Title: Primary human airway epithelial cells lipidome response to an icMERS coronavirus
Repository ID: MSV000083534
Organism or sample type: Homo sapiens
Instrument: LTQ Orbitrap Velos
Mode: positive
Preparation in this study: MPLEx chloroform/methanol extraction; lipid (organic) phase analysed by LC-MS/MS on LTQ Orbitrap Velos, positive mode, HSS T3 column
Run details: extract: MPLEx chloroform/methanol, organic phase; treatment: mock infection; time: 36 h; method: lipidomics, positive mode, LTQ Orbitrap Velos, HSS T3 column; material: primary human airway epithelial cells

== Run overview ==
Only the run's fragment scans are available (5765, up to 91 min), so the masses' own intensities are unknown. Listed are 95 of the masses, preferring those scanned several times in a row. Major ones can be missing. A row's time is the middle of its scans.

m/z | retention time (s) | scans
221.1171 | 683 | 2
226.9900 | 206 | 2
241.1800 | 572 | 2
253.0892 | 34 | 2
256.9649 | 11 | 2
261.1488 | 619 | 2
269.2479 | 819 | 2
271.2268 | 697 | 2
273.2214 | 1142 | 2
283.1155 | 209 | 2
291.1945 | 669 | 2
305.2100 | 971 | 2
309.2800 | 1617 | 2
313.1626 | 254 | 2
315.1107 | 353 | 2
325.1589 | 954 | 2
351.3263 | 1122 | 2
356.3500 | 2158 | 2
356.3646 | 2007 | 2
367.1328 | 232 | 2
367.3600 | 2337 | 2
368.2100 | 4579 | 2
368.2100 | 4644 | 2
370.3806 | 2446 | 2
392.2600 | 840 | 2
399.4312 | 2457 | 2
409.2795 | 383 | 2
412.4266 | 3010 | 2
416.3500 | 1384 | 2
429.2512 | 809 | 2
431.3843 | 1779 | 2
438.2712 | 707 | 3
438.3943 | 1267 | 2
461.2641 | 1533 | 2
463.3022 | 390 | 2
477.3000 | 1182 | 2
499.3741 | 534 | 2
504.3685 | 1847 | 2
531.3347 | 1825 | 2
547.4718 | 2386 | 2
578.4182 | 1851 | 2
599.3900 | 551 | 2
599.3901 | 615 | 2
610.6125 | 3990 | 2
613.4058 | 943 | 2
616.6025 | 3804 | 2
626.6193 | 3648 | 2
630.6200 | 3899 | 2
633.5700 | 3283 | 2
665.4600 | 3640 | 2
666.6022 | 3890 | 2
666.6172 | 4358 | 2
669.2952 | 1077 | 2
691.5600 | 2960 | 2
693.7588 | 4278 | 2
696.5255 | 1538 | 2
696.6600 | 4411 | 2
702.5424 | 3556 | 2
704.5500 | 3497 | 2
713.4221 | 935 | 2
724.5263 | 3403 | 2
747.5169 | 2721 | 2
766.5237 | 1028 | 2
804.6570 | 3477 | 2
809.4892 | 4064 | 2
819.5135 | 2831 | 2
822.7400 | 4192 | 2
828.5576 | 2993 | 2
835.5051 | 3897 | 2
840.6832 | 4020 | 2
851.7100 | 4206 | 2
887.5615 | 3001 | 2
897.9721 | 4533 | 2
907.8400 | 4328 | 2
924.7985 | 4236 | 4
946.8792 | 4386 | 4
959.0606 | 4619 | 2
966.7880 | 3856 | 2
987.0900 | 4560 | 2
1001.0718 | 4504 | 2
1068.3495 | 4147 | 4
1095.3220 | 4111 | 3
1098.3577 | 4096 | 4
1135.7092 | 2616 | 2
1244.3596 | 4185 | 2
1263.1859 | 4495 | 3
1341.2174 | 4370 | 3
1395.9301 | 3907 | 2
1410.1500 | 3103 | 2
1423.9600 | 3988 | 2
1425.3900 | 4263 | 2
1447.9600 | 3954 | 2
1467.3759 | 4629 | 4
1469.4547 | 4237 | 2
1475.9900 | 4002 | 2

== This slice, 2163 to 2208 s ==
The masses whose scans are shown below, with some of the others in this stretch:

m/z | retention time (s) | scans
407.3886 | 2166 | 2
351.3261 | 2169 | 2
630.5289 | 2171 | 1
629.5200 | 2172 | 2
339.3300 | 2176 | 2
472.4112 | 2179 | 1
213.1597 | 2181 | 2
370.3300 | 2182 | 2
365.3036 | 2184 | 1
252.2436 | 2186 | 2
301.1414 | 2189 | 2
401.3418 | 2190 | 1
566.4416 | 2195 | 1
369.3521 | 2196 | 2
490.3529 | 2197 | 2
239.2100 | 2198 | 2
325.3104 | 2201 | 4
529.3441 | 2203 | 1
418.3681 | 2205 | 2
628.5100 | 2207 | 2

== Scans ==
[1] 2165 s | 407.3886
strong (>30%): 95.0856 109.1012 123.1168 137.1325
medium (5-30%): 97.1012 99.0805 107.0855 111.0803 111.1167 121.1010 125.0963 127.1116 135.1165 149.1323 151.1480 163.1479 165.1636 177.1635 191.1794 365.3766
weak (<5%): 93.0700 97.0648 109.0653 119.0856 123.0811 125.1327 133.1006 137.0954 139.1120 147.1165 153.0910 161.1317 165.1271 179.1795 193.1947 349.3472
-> Likely formula C27H50O2 ([M+H]+, ion C27H51O2+). (p = 0.90).
Annotated peaks: 365.3766 = C25H49O+; 191.1794 = C14H23+; 177.1635 = C13H21+; 165.1636 = C12H21+; 163.1479 = C12H19+; 151.1480 = C11H19+; 149.1323 = C11H17+; 139.1120 = C9H15O+; 137.1325 = C10H17+; 137.0954 = C9H13O+; 135.1165 = C10H15+; 127.1116 = C8H15O+; 125.1327 = C9H17+; 125.0963 = C8H13O+; 123.1168 = C9H15+; 121.1010 = C9H13+; 111.1167 = C8H15+; 111.0803 = C7H11O+; 109.1012 = C8H13+; 107.0855 = C8H11+; 99.0805 = C6H11O+; 97.1012 = C7H13+; 95.0856 = C7H11+; 93.0700 = C7H9+

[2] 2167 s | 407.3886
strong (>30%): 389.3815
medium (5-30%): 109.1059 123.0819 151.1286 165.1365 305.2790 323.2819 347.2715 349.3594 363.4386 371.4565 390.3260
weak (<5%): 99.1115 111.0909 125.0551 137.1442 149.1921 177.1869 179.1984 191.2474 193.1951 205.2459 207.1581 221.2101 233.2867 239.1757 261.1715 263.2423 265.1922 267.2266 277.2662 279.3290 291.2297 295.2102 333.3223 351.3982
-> Ion formula probably C27H51O2+.

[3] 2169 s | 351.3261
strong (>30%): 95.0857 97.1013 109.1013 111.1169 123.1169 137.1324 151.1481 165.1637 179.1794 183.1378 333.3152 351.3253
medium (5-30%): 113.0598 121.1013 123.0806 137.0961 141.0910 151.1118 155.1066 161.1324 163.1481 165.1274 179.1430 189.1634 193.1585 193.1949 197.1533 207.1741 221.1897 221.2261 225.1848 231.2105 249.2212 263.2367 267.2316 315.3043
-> Composition C23H43O2+; not identified further. (p = 0.98).
Annotated peaks: 351.3253 = C23H43O2+ precursor; 333.3152 = C23H41O+; 315.3043 = C23H39+; 267.2316 = C17H31O2+; 263.2367 = C18H31O+; 249.2212 = C17H29O+; 225.1848 = C14H25O2+; 221.2261 = C16H29+; 221.1897 = C15H25O+; 207.1741 = C14H23O+; 197.1533 = C12H21O2+; 193.1949 = C14H25+; 193.1585 = C13H21O+; 189.1634 = C14H21+; 183.1378 = C11H19O2+; 179.1794 = C13H23+; 179.1430 = C12H19O+; 165.1637 = C12H21+; 165.1274 = C11H17O+; 163.1481 = C12H19+; 161.1324 = C12H17+; 155.1066 = C9H15O2+; 151.1481 = C11H19+; 151.1118 = C10H15O+; 141.0910 = C8H13O2+; 137.1324 = C10H17+; 137.0961 = C9H13O+; 123.1169 = C9H15+; 123.0806 = C8H11O+; 121.1013 = C9H13+; 113.0598 = C6H9O2+; 111.1169 = C8H15+; 109.1013 = C8H13+; 97.1013 = C7H13+; 95.0857 = C7H11+

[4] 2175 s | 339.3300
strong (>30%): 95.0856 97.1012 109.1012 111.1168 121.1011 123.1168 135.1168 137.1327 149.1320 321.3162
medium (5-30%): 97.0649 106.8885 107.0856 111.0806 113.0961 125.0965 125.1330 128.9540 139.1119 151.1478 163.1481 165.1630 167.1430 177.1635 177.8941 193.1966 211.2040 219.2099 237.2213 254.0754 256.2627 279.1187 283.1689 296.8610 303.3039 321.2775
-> Fragments with one fitting formula: 137.1327 C10H17+, 135.1168 C10H15+, 125.1330 C9H17+, 123.1168 C9H15+, 121.1011 C9H13+, 111.1168 C8H15+, 109.1012 C8H13+, 107.0856 C8H11+, 97.1012 C7H13+, 95.0856 C7H11+. No formula scored well. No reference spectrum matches.

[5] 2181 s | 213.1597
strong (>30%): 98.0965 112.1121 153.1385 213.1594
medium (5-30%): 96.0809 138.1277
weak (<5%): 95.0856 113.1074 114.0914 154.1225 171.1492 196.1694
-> Likely formula C11H20N2O2 ([M+H]+, ion C11H21N2O2+). (p = 0.90).
Annotated peaks: 213.1594 = C11H21N2O2+ precursor; 153.1385 = C9H17N2+; 138.1277 = C9H16N+; 112.1121 = C7H14N+; 98.0965 = C6H12N+; 96.0809 = C6H10N+

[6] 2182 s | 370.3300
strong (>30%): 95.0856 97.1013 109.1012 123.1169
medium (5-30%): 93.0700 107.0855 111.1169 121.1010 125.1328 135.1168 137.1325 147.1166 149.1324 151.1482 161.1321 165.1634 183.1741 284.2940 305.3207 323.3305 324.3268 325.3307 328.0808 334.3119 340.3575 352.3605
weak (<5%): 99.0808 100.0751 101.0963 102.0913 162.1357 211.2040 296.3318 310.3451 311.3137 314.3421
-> [M+H]+ of C22H43NO3; a weak lead is Gly-C20:0, CCCCCCCCCCCCCCCCCCCC(=O)NCC(=O)O or something close to it. (p = 0.53).
Annotated peaks: 334.3119 = C22H40NO+; 324.3268 = C21H42NO+; 314.3421 = C20H44NO+; 284.2940 = C18H38NO+; 183.1741 = C12H23O+; 165.1634 = C12H21+; 161.1321 = C12H17+; 151.1482 = C11H19+; 149.1324 = C11H17+; 147.1166 = C11H15+; 137.1325 = C10H17+; 135.1168 = C10H15+; 125.1328 = C9H17+; 123.1169 = C9H15+; 121.1010 = C9H13+; 111.1169 = C8H15+; 109.1012 = C8H13+; 107.0855 = C8H11+; 102.0913 = C5H12NO+; 97.1013 = C7H13+; 95.0856 = C7H11+; 93.0700 = C7H9+

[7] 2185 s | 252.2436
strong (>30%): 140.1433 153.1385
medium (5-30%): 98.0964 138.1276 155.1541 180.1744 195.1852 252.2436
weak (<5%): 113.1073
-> Likely formula C15H29N3 ([M+H]+, ion C15H30N3+). (p = 0.98).
Annotated peaks: 252.2436 = C15H30N3+ precursor; 195.1852 = C12H23N2+; 180.1744 = C12H22N+; 155.1541 = C9H19N2+; 153.1385 = C9H17N2+; 140.1433 = C9H18N+; 138.1276 = C9H16N+; 98.0964 = C6H12N+

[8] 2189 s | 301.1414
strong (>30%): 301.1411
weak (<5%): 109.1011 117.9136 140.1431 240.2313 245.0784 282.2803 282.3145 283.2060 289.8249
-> Neutral losses: C4H8 to 245.0784. Fragments with one fitting formula: 140.1431 C9H18N+, 109.1011 C8H13+. No formula scored well. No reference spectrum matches.

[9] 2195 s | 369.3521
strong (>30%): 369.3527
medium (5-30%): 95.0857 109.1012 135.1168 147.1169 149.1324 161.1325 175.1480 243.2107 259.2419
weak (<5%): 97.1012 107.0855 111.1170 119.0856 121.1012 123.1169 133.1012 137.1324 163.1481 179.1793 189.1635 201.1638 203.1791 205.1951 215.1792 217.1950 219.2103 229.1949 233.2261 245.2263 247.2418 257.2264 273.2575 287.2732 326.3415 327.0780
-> Composition C27H45+; not identified further. (p = 1.00).
Annotated peaks: 369.3527 = C27H45+ precursor; 287.2732 = C21H35+; 273.2575 = C20H33+; 259.2419 = C19H31+; 257.2264 = C19H29+; 247.2418 = C18H31+; 245.2263 = C18H29+; 243.2107 = C18H27+; 233.2261 = C17H29+; 229.1949 = C17H25+; 219.2103 = C16H27+; 217.1950 = C16H25+; 215.1792 = C16H23+; 205.1951 = C15H25+; 203.1791 = C15H23+; 201.1638 = C15H21+; 189.1635 = C14H21+; 179.1793 = C13H23+; 175.1480 = C13H19+; 163.1481 = C12H19+; 161.1325 = C12H17+; 149.1324 = C11H17+; 147.1169 = C11H15+; 137.1324 = C10H17+; 135.1168 = C10H15+; 133.1012 = C10H13+; 123.1169 = C9H15+; 121.1012 = C9H13+; 119.0856 = C9H11+; 111.1170 = C8H15+; 109.1012 = C8H13+; 107.0855 = C8H11+; 97.1012 = C7H13+; 95.0857 = C7H11+

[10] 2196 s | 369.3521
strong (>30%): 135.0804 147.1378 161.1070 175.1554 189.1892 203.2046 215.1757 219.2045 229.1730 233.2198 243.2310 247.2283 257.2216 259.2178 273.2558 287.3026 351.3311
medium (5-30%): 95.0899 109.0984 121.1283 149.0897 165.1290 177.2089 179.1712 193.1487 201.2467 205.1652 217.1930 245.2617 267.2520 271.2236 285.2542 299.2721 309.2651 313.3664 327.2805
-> Composition C27H45+; not identified further. This scan alone may not settle the call. Much of the strong signal is not assigned to this ion.

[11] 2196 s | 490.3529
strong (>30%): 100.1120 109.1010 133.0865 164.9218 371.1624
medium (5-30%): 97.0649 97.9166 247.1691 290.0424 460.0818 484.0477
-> Fragments with one fitting formula: 133.0865 C6H13O3+, 109.1010 C8H13+, 100.1120 C6H14N+. Often a marker: 133.0865 (polyethylene glycol unit); isomers are possible. No formula scored well. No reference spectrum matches.

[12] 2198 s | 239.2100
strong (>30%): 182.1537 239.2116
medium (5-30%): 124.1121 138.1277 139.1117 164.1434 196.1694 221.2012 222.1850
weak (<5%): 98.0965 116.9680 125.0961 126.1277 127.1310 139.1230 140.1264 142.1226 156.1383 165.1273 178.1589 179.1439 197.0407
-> Composition C14H27N2O+; not identified further. (p = 0.95).
Annotated peaks: 239.2116 = C14H27N2O+ precursor; 222.1850 = C14H24NO+; 221.2012 = C14H25N2+; 196.1694 = C12H22NO+; 182.1537 = C11H20NO+; 178.1589 = C12H20N+; 164.1434 = C11H18N+; 139.1117 = C9H15O+; 138.1277 = C9H16N+; 126.1277 = C8H16N+; 125.0961 = C8H13O+; 124.1121 = C8H14N+; 98.0965 = C6H12N+

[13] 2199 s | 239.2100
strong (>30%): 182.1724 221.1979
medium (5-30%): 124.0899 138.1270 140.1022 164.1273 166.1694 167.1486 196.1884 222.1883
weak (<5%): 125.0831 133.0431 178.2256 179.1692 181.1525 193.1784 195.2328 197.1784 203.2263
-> Composition C14H27N2O+; not identified further. This scan alone may not settle the call.

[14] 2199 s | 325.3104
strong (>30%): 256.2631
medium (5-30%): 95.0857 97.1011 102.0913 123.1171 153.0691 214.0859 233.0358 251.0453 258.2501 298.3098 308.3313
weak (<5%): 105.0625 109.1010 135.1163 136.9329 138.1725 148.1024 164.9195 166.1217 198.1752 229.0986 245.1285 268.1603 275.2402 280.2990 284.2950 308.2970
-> Composition C21H41O2+; not identified further. This scan alone may not settle the call. Much of the strong signal is not assigned to this ion.

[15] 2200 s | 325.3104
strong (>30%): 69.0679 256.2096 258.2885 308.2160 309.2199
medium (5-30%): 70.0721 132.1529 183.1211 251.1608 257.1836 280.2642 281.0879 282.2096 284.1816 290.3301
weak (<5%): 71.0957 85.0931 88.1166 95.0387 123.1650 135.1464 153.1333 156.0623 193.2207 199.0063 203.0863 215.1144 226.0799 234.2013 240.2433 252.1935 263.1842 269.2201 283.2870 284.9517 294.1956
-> Composition C21H41O2+; not identified further. This scan alone may not settle the call. Much of the strong signal is not assigned to this ion.

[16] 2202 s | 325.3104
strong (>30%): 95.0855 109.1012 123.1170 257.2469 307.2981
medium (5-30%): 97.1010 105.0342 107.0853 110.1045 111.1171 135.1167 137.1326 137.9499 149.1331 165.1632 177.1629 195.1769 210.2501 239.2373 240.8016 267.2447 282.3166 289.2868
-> Likely formula C21H40O2 ([M+H]+, ion C21H41O2+). (p = 0.84).
Annotated peaks: 307.2981 = C21H39O+; 289.2868 = C21H37+; 257.2469 = C16H33O2+; 239.2373 = C16H31O+; 177.1629 = C13H21+; 165.1632 = C12H21+; 149.1331 = C11H17+; 137.1326 = C10H17+; 135.1167 = C10H15+; 123.1170 = C9H15+; 111.1171 = C8H15+; 109.1012 = C8H13+; 107.0853 = C8H11+; 97.1010 = C7H13+; 95.0855 = C7H11+

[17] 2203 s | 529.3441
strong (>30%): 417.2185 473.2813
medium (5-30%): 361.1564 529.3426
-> Ion formula probably C32H50O4P+. (p = 0.52).
Annotated peaks: 529.3426 = C32H50O4P+ precursor; 473.2813 = C28H42O4P+; 417.2185 = C24H34O4P+; 361.1564 = C20H26O4P+

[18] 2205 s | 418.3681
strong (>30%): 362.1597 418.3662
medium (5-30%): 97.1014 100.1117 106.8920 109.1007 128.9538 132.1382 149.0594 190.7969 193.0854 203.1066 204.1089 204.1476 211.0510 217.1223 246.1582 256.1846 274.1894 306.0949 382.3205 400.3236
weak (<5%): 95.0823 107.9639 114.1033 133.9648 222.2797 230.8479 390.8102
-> Ion formula probably C27H48NO2+.

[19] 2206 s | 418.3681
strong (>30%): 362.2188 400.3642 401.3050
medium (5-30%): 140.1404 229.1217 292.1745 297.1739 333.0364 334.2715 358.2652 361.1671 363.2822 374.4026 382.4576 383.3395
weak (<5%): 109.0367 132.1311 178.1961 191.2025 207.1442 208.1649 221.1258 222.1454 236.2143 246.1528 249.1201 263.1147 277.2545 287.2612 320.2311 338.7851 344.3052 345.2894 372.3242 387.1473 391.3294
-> Ion formula probably C27H48NO2+. Much of the strong signal is not assigned to this ion.

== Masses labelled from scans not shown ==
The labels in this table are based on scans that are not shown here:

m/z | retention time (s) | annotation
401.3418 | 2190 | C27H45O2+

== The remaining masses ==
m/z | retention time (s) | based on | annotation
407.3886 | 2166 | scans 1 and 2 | probably C27H50O2 [M+H]+
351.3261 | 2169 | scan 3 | C23H43O2+
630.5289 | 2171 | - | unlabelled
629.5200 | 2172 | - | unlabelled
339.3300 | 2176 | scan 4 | unlabelled
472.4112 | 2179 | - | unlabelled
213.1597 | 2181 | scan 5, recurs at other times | probably C11H20N2O2 [M+H]+ (perhaps background, or a peak's tail)
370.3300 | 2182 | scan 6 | tentatively Gly-C20:0 or an isomer, C22H43NO3 [M+H]+
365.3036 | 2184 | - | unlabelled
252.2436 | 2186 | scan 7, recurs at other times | probably C15H29N3 [M+H]+ (perhaps background, or a peak's tail)
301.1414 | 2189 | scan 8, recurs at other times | unlabelled (perhaps background, or a peak's tail)
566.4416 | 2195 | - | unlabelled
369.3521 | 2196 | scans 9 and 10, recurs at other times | C27H45+ (perhaps background, or a peak's tail)
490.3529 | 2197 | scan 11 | unlabelled
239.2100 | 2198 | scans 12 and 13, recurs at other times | C14H27N2O+ (perhaps background, or a peak's tail)
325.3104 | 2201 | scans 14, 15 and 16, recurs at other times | probably C21H40O2 [M+H]+ (perhaps background, or a peak's tail)
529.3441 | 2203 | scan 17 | tentatively C32H50O4P+
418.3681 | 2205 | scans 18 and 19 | tentatively C27H48NO2+
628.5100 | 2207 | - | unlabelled